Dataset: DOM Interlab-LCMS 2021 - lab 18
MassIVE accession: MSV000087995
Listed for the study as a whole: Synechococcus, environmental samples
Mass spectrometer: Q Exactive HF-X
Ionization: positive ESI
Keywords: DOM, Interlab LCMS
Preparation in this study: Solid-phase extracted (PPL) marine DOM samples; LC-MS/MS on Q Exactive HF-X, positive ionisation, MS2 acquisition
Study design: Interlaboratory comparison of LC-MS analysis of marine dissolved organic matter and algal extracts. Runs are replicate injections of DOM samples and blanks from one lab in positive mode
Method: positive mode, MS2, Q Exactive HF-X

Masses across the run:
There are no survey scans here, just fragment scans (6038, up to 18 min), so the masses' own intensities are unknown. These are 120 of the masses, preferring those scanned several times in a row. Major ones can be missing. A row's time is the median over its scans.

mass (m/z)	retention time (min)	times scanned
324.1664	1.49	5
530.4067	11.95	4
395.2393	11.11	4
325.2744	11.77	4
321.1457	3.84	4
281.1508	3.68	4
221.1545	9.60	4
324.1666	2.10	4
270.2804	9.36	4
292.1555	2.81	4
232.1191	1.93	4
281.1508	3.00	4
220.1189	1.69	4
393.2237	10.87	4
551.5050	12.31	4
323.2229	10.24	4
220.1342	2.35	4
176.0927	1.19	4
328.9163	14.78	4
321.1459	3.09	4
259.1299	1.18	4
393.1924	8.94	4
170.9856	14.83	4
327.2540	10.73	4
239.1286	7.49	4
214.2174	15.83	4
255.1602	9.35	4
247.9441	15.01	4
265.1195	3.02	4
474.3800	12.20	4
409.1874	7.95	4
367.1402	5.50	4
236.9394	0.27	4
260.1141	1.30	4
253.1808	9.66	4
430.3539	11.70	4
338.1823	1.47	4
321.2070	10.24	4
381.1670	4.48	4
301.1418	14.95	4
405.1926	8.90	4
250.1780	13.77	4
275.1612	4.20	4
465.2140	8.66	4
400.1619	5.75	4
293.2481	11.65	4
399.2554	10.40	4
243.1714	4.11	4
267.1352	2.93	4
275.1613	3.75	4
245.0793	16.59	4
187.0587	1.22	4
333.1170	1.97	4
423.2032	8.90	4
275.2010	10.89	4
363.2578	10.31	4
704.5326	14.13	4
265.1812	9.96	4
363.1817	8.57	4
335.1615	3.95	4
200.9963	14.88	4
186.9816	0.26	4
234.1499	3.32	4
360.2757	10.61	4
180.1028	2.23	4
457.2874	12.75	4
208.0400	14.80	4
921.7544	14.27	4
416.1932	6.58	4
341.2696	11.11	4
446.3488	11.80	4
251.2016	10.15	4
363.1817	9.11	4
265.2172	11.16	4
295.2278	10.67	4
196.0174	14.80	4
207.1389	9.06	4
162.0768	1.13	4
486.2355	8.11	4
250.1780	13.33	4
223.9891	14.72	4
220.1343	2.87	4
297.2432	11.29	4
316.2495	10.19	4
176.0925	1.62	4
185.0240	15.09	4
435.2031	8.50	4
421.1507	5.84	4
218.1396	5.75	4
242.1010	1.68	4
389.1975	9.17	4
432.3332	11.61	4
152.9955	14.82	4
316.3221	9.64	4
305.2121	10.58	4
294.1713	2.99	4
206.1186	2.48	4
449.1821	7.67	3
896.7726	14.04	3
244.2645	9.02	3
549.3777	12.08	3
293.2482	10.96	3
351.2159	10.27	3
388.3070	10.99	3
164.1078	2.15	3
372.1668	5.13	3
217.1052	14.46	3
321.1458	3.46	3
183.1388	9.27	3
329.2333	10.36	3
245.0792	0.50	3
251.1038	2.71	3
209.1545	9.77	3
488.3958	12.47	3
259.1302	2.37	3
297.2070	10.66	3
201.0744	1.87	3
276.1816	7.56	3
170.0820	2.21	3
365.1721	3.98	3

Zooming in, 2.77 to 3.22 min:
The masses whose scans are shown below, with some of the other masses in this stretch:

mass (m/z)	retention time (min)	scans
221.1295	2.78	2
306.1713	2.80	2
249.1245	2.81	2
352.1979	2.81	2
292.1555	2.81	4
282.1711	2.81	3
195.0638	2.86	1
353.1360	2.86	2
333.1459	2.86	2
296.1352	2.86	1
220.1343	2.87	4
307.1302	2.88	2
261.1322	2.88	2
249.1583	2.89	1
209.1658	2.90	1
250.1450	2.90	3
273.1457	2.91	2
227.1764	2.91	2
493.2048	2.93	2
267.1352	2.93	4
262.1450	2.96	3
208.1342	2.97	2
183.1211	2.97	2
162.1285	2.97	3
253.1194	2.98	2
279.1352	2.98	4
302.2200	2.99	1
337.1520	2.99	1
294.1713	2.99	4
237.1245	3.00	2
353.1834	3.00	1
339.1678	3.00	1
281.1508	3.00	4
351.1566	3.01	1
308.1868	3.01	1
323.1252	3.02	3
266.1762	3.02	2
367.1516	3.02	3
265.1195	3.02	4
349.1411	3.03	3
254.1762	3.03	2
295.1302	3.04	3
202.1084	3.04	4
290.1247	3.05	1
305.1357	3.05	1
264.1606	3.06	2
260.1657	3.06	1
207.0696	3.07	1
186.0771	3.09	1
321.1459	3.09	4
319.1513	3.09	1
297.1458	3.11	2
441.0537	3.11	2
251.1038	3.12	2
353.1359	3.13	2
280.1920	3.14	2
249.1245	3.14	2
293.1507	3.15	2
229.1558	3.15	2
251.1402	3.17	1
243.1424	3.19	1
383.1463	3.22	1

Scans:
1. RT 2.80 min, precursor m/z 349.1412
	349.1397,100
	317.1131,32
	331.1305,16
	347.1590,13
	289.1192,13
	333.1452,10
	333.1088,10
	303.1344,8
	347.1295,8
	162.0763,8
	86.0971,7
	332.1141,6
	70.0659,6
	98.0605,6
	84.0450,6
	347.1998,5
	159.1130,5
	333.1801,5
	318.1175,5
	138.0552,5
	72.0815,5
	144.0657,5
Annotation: Composition C17H21N2O6+; not identified further.
Assigned peaks: 70.0659 = C4H8N+; 72.0815 = C4H10N+; 84.0450 = C4H6NO+; 86.0971 = C5H12N+; 98.0605 = C5H8NO+; 138.0552 = C7H8NO2+; 144.0657 = C6H10NO3+; 159.1130 = C7H15N2O2+ (loss of C10H6O4); 162.0763 = C6H12NO4+ (loss of C11H9NO2); 289.1192 = C15H17N2O4+ (loss of C2H4O2); 303.1344 = C16H19N2O4+ (loss of CH2O2); 317.1131 = C16H17N2O5+ (loss of CH4O); 331.1305 = C17H19N2O5+ (loss of H2O); 332.1141 = C17H18NO6+ (loss of NH3); 333.1088 = C16H17N2O6+ (loss of CH4); 349.1397 = precursor

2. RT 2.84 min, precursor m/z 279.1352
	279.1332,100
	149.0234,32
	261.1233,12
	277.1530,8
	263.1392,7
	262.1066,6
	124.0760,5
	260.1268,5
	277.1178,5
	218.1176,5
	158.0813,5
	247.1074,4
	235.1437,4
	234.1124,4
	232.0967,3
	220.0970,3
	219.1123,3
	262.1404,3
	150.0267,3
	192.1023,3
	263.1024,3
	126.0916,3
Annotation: Composition C14H19N2O4+; not identified further.
Assigned peaks: 124.0760 = C7H10NO+ (loss of C7H9NO3); 126.0916 = C7H12NO+ (loss of C7H7NO3); 149.0234 = C8H5O3+ (loss of C6H14N2O); 158.0813 = C7H12NO3+ (loss of C7H7NO); 192.1023 = C11H14NO2+ (loss of C3H5NO2); 218.1176 = C13H16NO2+ (loss of CH3NO2); 219.1123 = C12H15N2O2+ (loss of C2H4O2); 220.0970 = C12H14NO3+ (loss of C2H5NO); 232.0967 = C13H14NO3+ (loss of CH5NO); 234.1124 = C13H16NO3+ (loss of CH3NO); 235.1437 = C13H19N2O2+ (loss of CO2); 247.1074 = C13H15N2O3+ (loss of CH4O); 261.1233 = C14H17N2O3+ (loss of H2O); 262.1066 = C14H16NO4+ (loss of NH3); 263.1024 = C13H15N2O4+ (loss of CH4); 279.1332 = precursor

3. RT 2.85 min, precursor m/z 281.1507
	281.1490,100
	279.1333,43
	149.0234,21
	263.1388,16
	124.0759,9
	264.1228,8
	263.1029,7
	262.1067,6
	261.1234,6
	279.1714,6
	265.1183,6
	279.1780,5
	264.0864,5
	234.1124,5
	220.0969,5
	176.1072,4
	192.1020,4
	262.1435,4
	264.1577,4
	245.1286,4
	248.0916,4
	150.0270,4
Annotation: C14H21N2O4+; most likely C14H20N2O4 as [M+H]+. No structure assigned.

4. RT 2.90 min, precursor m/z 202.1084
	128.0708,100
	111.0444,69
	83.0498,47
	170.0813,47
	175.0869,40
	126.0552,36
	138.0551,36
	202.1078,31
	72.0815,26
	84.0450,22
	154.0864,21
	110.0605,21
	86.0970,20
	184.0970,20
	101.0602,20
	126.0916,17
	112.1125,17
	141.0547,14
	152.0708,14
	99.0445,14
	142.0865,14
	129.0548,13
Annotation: Composition C9H16NO4+; not identified further.
Assigned peaks: 72.0815 = C4H10N+ (loss of C5H6O4); 83.0498 = C5H7O+ (loss of C4H9NO3); 84.0450 = C4H6NO+ (loss of C5H10O3); 86.0970 = C5H12N+ (loss of C4H4O4); 99.0445 = C5H7O2+ (loss of C4H9NO2); 101.0602 = C5H9O2+ (loss of C4H7NO2); 110.0605 = C6H8NO+ (loss of C3H8O3); 111.0444 = C6H7O2+ (loss of C3H9NO2); 112.1125 = C7H14N+ (loss of C2H2O4); 126.0552 = C6H8NO2+ (loss of C3H8O2); 126.0916 = C7H12NO+ (loss of C2H4O3); 128.0708 = C6H10NO2+ (loss of C3H6O2); 129.0548 = C6H9O3+ (loss of C3H7NO); 138.0551 = C7H8NO2+; 141.0547 = C7H9O3+ (loss of C2H7NO); 142.0865 = C7H12NO2+ (loss of C2H4O2); 152.0708 = C8H10NO2+; 154.0864 = C8H12NO2+ (loss of CH4O2); 170.0813 = C8H12NO3+ (loss of CH4O); 184.0970 = C9H14NO3+ (loss of H2O); 202.1078 = precursor

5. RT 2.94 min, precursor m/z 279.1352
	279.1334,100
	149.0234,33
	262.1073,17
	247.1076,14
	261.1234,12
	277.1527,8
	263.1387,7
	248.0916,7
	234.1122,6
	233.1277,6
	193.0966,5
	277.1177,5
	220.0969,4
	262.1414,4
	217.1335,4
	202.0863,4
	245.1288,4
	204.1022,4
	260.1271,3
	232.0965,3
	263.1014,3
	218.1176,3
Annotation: Best ion formula, uncertain: C14H19N2O4+.
Assigned peaks: 149.0234 = C8H5O3+ (loss of C6H14N2O); 193.0966 = C10H13N2O2+ (loss of C4H6O2); 202.0863 = C12H12NO2+ (loss of C2H7NO2); 204.1022 = C12H14NO2+ (loss of C2H5NO2); 217.1335 = C13H17N2O+ (loss of CH2O3); 218.1176 = C13H16NO2+ (loss of CH3NO2); 220.0969 = C12H14NO3+ (loss of C2H5NO); 232.0965 = C13H14NO3+ (loss of CH5NO); 233.1277 = C13H17N2O2+ (loss of CH2O2); 234.1122 = C13H16NO3+ (loss of CH3NO); 247.1076 = C13H15N2O3+ (loss of CH4O); 248.0916 = C13H14NO4+ (loss of CH5N); 261.1234 = C14H17N2O3+ (loss of H2O); 262.1073 = C14H16NO4+ (loss of NH3); 279.1334 = precursor

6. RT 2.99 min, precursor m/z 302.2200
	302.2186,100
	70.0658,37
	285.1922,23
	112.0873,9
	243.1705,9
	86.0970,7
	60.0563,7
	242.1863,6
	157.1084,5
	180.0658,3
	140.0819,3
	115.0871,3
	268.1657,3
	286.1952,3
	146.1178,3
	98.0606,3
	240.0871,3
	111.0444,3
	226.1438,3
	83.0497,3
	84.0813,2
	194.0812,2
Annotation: C13H28N5O3+; most likely C13H27N5O3 as [M+H]+. No structure assigned. Likely class: Carboxylic acids and derivatives.
Assigned peaks: 70.0658 = C4H8N+; 83.0497 = C5H7O+; 84.0813 = C5H10N+; 86.0970 = C5H12N+; 98.0606 = C5H8NO+; 111.0444 = C6H7O2+ (loss of C7H21N5O); 112.0873 = C5H10N3+ (loss of C8H18N2O3); 115.0871 = C5H11N2O+ (loss of C8H17N3O2); 140.0819 = C6H10N3O+ (loss of C7H18N2O2); 146.1178 = C7H16NO2+ (loss of C6H12N4O); 157.1084 = C6H13N4O+ (loss of C7H15NO2); 242.1863 = C12H24N3O2+ (loss of CH4N2O); 243.1705 = C12H23N2O3+ (loss of CH5N3); 285.1922 = C13H25N4O3+ (loss of NH3); 302.2186 = precursor

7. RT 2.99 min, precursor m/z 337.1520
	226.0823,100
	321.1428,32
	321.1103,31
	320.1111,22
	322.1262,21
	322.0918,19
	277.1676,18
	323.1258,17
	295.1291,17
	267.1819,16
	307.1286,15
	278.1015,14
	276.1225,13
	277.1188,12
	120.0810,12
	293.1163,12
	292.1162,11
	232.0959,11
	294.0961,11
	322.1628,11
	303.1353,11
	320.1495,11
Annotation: By mass alone: 120.0810 C8H10N+.

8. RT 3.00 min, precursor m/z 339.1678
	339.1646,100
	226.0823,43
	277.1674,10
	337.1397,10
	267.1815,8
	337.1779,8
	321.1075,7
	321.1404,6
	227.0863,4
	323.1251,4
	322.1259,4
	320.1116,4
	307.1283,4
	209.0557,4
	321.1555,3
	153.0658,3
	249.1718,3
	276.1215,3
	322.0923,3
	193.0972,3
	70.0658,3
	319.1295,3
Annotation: Ranked ion formulas (unconfirmed): C15H23N4O5+, score 0.22. By mass alone: 70.0658 C4H8N+.

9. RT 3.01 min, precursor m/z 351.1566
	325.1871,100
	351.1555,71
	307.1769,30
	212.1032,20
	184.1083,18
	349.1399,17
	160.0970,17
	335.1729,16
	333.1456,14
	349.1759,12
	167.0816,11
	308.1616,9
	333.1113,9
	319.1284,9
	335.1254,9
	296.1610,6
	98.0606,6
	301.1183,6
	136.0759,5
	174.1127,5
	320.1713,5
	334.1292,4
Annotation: Best ion formula, uncertain: C17H23N2O6+.

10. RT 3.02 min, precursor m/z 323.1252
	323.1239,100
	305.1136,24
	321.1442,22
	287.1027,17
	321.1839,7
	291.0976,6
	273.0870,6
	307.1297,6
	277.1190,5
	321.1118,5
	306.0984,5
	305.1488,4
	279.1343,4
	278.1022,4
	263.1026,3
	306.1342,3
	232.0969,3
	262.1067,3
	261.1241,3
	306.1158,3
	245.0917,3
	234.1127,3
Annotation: Best ion formula, uncertain: C15H19N2O6+.
Assigned peaks: 232.0969 = C13H14NO3+ (loss of C2H5NO3); 234.1127 = C13H16NO3+ (loss of C2H3NO3); 245.0917 = C13H13N2O3+ (loss of C2H6O3); 261.1241 = C14H17N2O3+ (loss of CH2O3); 262.1067 = C14H16NO4+ (loss of CH3NO2); 263.1026 = C13H15N2O4+ (loss of C2H4O2); 273.0870 = C14H13N2O4+; 277.1190 = C14H17N2O4+ (loss of CH2O2); 278.1022 = C14H16NO5+ (loss of CH3NO); 279.1343 = C14H19N2O4+ (loss of CO2); 287.1027 = C15H15N2O4+ (loss of 2 H2O); 291.0976 = C14H15N2O5+ (loss of CH4O); 305.1136 = C15H17N2O5+ (loss of H2O); 306.0984 = C15H16NO6+ (loss of NH3); 323.1239 = precursor

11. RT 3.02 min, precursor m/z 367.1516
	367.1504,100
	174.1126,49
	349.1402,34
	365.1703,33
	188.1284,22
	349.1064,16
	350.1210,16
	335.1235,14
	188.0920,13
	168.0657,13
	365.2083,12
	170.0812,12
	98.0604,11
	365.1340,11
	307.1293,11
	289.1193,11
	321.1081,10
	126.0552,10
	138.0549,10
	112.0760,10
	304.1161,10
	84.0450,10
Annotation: Best ion formula, uncertain: C17H23N2O7+.
Assigned peaks: 84.0450 = C4H6NO+; 98.0604 = C5H8NO+; 112.0760 = C6H10NO+; 126.0552 = C6H8NO2+; 138.0549 = C7H8NO2+; 168.0657 = C8H10NO3+ (loss of C9H13NO4); 170.0812 = C8H12NO3+ (loss of C9H11NO4); 174.1126 = C8H16NO3+ (loss of C9H7NO4); 188.0920 = C8H14NO4+ (loss of C9H9NO3); 188.1284 = C9H18NO3+ (loss of C8H5NO4); 289.1193 = C15H17N2O4+ (loss of C2H6O3); 307.1293 = C15H19N2O5+ (loss of C2H4O2); 321.1081 = C15H17N2O6+ (loss of C2H6O); 335.1235 = C16H19N2O6+ (loss of CH4O); 349.1402 = C17H21N2O6+ (loss of H2O); 367.1504 = precursor

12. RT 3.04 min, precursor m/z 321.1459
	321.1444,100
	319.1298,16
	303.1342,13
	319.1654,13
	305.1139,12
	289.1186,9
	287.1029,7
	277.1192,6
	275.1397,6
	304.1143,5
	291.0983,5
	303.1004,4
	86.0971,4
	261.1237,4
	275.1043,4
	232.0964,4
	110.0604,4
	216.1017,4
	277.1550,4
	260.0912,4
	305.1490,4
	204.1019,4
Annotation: Composition C16H21N2O5+; not identified further.
Assigned peaks: 86.0971 = C5H12N+; 110.0604 = C6H8NO+; 204.1019 = C12H14NO2+ (loss of C4H7NO3); 216.1017 = C13H14NO2+ (loss of C3H7NO3); 232.0964 = C13H14NO3+ (loss of C3H7NO2); 260.0912 = C14H14NO4+ (loss of C2H7NO); 261.1237 = C14H17N2O3+ (loss of C2H4O2); 275.1043 = C14H15N2O4+ (loss of C2H6O); 275.1397 = C15H19N2O3+ (loss of CH2O2); 277.1192 = C14H17N2O4+ (loss of C2H4O); 277.1550 = C15H21N2O3+ (loss of CO2); 287.1029 = C15H15N2O4+; 289.1186 = C15H17N2O4+ (loss of CH4O); 291.0983 = C14H15N2O5+ (loss of C2H6); 303.1342 = C16H19N2O4+ (loss of H2O); 305.1139 = C15H17N2O5+ (loss of CH4); 321.1444 = precursor

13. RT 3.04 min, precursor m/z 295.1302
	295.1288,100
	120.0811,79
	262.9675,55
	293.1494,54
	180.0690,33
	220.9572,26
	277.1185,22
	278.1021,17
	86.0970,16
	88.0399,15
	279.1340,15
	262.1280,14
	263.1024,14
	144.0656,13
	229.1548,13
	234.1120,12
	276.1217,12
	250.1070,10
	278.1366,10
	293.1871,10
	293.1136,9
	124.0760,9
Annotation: C14H19N2O5+; most likely C14H18N2O5 as [M+H]+. No structure assigned. Likely class: Carboxylic acids and derivatives.
Ranked candidates for C14H18N2O5 [M+H]+: Aspartame, COC(=O)C(Cc1ccccc1)NC(=O)C(N)CC(=O)O (0.09); Glutamylphenylalanine, NC(CCC(=O)NC(Cc1ccccc1)C(=O)O)C(=O)O (0.05); not listed (0.86)
Assigned peaks: 86.0970 = C5H12N+; 88.0399 = C3H6NO2+; 120.0811 = C8H10N+ (loss of C6H9NO5); 124.0760 = C7H10NO+ (loss of C7H9NO4); 144.0656 = C6H10NO3+ (loss of C8H9NO2); 180.0690 = C12H8N2+•; 234.1120 = C13H16NO3+ (loss of CH3NO2); 250.1070 = C13H16NO4+ (loss of CH3NO); 263.1024 = C13H15N2O4+ (loss of CH4O); 277.1185 = C14H17N2O4+ (loss of H2O); 278.1021 = C14H16NO5+ (loss of NH3); 295.1288 = precursor

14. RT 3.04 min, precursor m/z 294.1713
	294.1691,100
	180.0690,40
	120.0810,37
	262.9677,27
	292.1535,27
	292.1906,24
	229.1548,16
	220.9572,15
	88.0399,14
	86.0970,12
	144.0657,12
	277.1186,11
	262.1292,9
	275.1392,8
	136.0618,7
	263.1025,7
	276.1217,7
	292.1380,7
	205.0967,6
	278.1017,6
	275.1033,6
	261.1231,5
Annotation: By mass alone: 144.0657 C6H10NO3+, 120.0810 C8H10N+, 88.0399 C3H6NO2+, 86.0970 C5H12N+. Possible markers: 120.0810 (phenylalanine immonium), 86.0970 (leucine or isoleucine immonium).

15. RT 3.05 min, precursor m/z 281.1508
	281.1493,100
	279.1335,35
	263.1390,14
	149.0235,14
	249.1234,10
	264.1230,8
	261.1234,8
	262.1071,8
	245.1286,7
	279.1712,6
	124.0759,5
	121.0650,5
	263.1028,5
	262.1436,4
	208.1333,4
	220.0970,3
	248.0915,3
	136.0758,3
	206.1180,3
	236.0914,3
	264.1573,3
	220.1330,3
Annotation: Composition C14H21N2O4+; not identified further.
Assigned peaks: 121.0650 = C8H9O+ (loss of C6H12N2O3); 124.0759 = C7H10NO+ (loss of C7H11NO3); 136.0758 = C8H10NO+ (loss of C6H11NO3); 149.0235 = C8H5O3+ (loss of C6H16N2O); 206.1180 = C12H16NO2+ (loss of C2H5NO2); 208.1333 = C12H18NO2+ (loss of C2H3NO2); 220.0970 = C12H14NO3+ (loss of C2H7NO); 220.1330 = C13H18NO2+ (loss of CH3NO2); 236.0914 = C12H14NO4+ (loss of C2H7N); 245.1286 = C14H17N2O2+ (loss of 2 H2O); 249.1234 = C13H17N2O3+ (loss of CH4O); 263.1390 = C14H19N2O3+ (loss of H2O); 264.1230 = C14H18NO4+ (loss of NH3); 281.1493 = precursor

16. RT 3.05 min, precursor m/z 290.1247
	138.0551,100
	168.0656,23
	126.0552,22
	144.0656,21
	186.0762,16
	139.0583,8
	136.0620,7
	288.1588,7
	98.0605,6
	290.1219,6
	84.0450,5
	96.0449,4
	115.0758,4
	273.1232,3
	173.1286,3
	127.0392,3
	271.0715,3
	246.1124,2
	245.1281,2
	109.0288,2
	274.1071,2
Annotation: Composition C12H20NO7+; not identified further. Likely class: Organooxygen compounds.
Ranked candidates for C12H19NO7 [M+H]+: C=C(C)C(=O)OC1OC(CO)C(O)C(O)C1NC(C)=O (0.13); CC(=O)N(C(=O)C1CC1)C1C(O)OC(CO)C(O)C1O (in silico) (0.04); C=C(C)C(=O)OCC1OC(O)C(NC(C)=O)C(O)C1O (0.03); not listed (0.80)
Assigned peaks: 84.0450 = C4H6NO+; 96.0449 = C5H6NO+ (loss of C7H14O6); 98.0605 = C5H8NO+ (loss of C7H12O6); 126.0552 = C6H8NO2+ (loss of C6H12O5); 138.0551 = C7H8NO2+ (loss of C5H12O5); 144.0656 = C6H10NO3+ (loss of C6H10O4); 168.0656 = C8H10NO3+ (loss of C4H10O4); 186.0762 = C8H12NO4+ (loss of C4H8O3); 290.1219 = precursor

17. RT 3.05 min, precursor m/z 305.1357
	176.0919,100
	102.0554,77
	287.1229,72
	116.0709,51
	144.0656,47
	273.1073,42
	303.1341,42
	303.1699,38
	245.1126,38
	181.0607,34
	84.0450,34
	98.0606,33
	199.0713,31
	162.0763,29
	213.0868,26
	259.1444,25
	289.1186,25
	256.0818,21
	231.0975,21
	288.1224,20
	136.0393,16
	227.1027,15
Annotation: C12H21N2O7+; most likely C12H20N2O7 as [M+H]+. No structure assigned. Likely class: Carboxylic acids and derivatives.
Assigned peaks: 84.0450 = C4H6NO+; 98.0606 = C5H8NO+; 102.0554 = C4H8NO2+; 116.0709 = C5H10NO2+ (loss of C7H11NO5); 136.0393 = C7H6NO2+; 144.0656 = C6H10NO3+ (loss of C6H11NO4); 162.0763 = C6H12NO4+ (loss of C6H9NO3); 176.0919 = C7H14NO4+ (loss of C5H7NO3); 199.0713 = C8H11N2O4+ (loss of C4H10O3); 213.0868 = C9H13N2O4+ (loss of C3H8O3); 227.1027 = C10H15N2O4+ (loss of C2H6O3); 231.0975 = C9H15N2O5+ (loss of C3H6O2); 245.1126 = C10H17N2O5+ (loss of C2H4O2); 256.0818 = C11H14NO6+; 273.1073 = C11H17N2O6+ (loss of CH4O); 287.1229 = C12H19N2O6+ (loss of H2O)

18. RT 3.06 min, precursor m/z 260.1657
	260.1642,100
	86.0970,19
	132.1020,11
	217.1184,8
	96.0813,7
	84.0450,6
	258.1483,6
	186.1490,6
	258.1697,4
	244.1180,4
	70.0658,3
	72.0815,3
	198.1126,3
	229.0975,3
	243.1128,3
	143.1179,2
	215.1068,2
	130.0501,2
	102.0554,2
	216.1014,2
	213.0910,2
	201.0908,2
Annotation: C16H22NO2+; most likely C16H21NO2 as [M+H]+. No structure assigned.
Assigned peaks: 70.0658 = C4H8N+ (loss of C12H14O2); 72.0815 = C4H10N+ (loss of C12H12O2); 84.0450 = C4H6NO+ (loss of C12H16O); 86.0970 = C5H12N+ (loss of C11H10O2); 96.0813 = C6H10N+ (loss of C10H12O2); 102.0554 = C4H8NO2+ (loss of C12H14); 132.1020 = C6H14NO2+ (loss of C10H8); 201.0908 = C13H13O2+ (loss of C3H9N); 215.1068 = C14H15O2+ (loss of C2H7N); 216.1014 = C13H14NO2+ (loss of C3H8); 260.1642 = precursor

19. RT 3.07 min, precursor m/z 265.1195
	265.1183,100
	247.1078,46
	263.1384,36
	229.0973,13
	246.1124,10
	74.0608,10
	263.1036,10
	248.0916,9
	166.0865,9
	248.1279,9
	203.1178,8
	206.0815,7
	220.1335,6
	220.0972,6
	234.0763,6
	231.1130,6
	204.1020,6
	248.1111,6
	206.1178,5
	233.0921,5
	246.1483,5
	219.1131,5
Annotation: Best ion formula, uncertain: C13H17N2O4+.
Assigned peaks: 74.0608 = C3H8NO+ (loss of C10H9NO3); 166.0865 = C9H12NO2+ (loss of C4H5NO2); 203.1178 = C12H15N2O+ (loss of CH2O3); 204.1020 = C12H14NO2+ (loss of CH3NO2); 206.0815 = C11H12NO3+ (loss of C2H5NO); 206.1178 = C12H16NO2+ (loss of CHNO2); 219.1131 = C12H15N2O2+ (loss of CH2O2); 220.0972 = C12H14NO3+ (loss of CH3NO); 229.0973 = C13H13N2O2+ (loss of 2 H2O); 233.0921 = C12H13N2O3+ (loss of CH4O); 234.0763 = C12H12NO4+ (loss of CH5N); 247.1078 = C13H15N2O3+ (loss of H2O); 248.0916 = C13H14NO4+ (loss of NH3); 265.1183 = precursor

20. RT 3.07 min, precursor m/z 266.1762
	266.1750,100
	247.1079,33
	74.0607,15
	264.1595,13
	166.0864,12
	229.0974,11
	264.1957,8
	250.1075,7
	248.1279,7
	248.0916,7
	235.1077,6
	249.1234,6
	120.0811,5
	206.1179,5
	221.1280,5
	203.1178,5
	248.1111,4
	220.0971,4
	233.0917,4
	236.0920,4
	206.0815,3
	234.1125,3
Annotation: Best ion formula, uncertain: C15H24NO3+. A better scan would help confirm this.

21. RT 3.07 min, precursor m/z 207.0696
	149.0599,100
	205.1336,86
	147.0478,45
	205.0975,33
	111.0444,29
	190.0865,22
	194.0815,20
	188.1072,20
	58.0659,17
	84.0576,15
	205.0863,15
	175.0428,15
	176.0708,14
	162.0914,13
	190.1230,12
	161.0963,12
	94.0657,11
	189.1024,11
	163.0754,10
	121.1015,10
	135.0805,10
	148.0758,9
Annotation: Best ion formula, uncertain: C8H15O4S+. The call may need more than this one scan.

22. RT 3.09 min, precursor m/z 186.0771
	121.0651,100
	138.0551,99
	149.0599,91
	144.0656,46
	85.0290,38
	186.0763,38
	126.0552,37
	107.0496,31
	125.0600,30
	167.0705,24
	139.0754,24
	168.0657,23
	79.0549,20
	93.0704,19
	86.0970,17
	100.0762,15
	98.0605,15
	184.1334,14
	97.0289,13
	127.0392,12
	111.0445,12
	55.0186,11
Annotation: Composition C8H12NO4+; not identified further.
Assigned peaks: 55.0186 = C3H3O+ (loss of C5H9NO3); 79.0549 = C6H7+ (loss of C2H5NO4); 85.0290 = C4H5O2+ (loss of C4H7NO2); 86.0970 = C5H12N+ (loss of C3O4); 93.0704 = C7H9+ (loss of CH3NO4); 97.0289 = C5H5O2+ (loss of C3H7NO2); 98.0605 = C5H8NO+ (loss of C3H4O3); 100.0762 = C5H10NO+ (loss of C3H2O3); 107.0496 = C7H7O+ (loss of CH5NO3); 111.0445 = C6H7O2+ (loss of C2H5NO2); 125.0600 = C7H9O2+ (loss of CH3NO2); 126.0552 = C6H8NO2+ (loss of C2H4O2); 127.0392 = C6H7O3+ (loss of C2H5NO); 138.0551 = C7H8NO2+ (loss of CH4O2); 144.0656 = C6H10NO3+ (loss of C2H2O); 168.0657 = C8H10NO3+ (loss of H2O); 186.0763 = precursor

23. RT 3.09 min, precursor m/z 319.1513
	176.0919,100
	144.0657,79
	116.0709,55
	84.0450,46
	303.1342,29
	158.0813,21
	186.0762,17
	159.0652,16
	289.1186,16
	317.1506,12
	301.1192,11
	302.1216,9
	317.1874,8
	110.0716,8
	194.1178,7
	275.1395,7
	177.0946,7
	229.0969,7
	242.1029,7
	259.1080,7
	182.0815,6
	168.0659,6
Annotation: C13H23N2O7+; most likely C13H22N2O7 as [M+H]+. No structure assigned. Likely class: Carboxylic acids and derivatives.
Ranked candidates for C13H22N2O7 [M+H]+: COC(=O)CCC(NC(=O)CCC(N)C(=O)OC)C(=O)OC (0.47); not listed (0.53)
Assigned peaks: 84.0450 = C4H6NO+; 116.0709 = C5H10NO2+; 144.0657 = C6H10NO3+ (loss of C7H13NO4); 158.0813 = C7H12NO3+ (loss of C6H11NO4); 159.0652 = C7H11O4+ (loss of C6H12N2O3); 168.0659 = C8H10NO3+ (loss of C5H13NO4); 176.0919 = C7H14NO4+ (loss of C6H9NO3); 182.0815 = C9H12NO3+ (loss of C4H11NO4); 186.0762 = C8H12NO4+ (loss of C5H11NO3); 194.1178 = C11H16NO2+ (loss of C2H7NO5); 229.0969 = C13H13N2O2+; 242.1029 = C11H16NO5+ (loss of C2H7NO2)

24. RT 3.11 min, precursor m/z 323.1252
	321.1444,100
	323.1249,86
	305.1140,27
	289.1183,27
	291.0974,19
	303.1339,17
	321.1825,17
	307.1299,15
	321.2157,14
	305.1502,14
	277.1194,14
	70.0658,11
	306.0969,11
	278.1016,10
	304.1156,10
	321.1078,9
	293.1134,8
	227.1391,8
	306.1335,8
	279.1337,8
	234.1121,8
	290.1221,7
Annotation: Neutral losses: H2O to 305.1140, CH4O to 291.0974, CH2O2 to 277.1194. By mass alone: 70.0658 C4H8N+.

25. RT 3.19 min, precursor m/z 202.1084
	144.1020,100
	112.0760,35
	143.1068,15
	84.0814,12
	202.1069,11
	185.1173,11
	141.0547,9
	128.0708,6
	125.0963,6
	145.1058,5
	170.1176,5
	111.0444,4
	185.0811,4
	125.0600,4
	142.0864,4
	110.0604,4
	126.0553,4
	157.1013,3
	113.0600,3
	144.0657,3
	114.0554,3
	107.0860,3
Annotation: Composition C9H16NO4+; not identified further.
Assigned peaks: 84.0814 = C5H10N+ (loss of C4H6O4); 111.0444 = C6H7O2+ (loss of C3H9NO2); 112.0760 = C6H10NO+ (loss of C3H6O3); 125.0963 = C8H13O+ (loss of CH3NO3); 128.0708 = C6H10NO2+ (loss of C3H6O2); 141.0547 = C7H9O3+ (loss of C2H7NO); 143.1068 = C8H15O2+ (loss of CHNO2); 144.1020 = C7H14NO2+ (loss of C2H2O2); 185.0811 = C9H13O4+ (loss of NH3); 202.1069 = precursor

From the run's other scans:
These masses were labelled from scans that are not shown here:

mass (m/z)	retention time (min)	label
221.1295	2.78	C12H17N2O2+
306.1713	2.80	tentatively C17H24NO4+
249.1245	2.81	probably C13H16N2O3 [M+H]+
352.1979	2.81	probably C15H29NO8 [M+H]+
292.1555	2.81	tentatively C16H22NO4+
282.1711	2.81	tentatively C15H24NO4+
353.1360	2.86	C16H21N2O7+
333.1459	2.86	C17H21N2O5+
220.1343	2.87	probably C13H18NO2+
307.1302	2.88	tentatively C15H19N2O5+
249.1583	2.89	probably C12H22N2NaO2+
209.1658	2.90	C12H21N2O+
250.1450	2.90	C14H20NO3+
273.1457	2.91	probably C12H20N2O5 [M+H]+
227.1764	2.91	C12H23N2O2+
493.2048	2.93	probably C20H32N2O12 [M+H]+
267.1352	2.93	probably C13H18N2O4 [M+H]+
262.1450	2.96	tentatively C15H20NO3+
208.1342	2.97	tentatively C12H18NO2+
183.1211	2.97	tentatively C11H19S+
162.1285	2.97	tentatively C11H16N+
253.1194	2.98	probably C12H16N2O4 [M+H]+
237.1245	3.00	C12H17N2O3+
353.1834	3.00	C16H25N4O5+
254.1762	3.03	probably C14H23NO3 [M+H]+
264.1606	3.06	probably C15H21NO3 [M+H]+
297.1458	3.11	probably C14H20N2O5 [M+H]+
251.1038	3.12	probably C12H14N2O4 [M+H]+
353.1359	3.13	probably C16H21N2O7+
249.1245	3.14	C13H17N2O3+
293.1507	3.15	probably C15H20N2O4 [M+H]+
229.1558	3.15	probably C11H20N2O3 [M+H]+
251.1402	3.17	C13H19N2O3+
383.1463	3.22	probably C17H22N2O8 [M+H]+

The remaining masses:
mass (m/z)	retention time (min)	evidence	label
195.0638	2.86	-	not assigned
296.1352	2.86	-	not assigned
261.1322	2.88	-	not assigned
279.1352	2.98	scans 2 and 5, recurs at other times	C14H19N2O4+ (perhaps background, or a peak's tail)
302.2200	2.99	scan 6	probably C13H27N5O3 [M+H]+
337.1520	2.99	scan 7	not assigned
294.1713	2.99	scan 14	not assigned
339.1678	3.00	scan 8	not assigned
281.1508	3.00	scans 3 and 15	probably C14H20N2O4 [M+H]+
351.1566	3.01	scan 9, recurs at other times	tentatively C17H23N2O6+ (perhaps background, or a peak's tail)
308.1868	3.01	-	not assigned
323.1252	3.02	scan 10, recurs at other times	tentatively C15H19N2O6+ (perhaps background, or a peak's tail)
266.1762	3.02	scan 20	tentatively C15H24NO3+
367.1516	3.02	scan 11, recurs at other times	tentatively C17H23N2O7+ (perhaps background, or a peak's tail)
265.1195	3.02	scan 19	tentatively C13H17N2O4+
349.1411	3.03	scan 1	C17H21N2O6+
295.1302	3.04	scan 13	probably C14H18N2O5 [M+H]+
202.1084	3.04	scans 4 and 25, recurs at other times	C9H16NO4+ (perhaps background, or a peak's tail)
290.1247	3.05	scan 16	C12H20NO7+
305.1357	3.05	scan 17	probably C12H20N2O7 [M+H]+
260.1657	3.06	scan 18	probably C16H21NO2 [M+H]+
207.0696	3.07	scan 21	tentatively C8H15O4S+
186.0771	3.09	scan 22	C8H12NO4+
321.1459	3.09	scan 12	C16H21N2O5+
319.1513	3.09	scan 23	probably C13H22N2O7 [M+H]+
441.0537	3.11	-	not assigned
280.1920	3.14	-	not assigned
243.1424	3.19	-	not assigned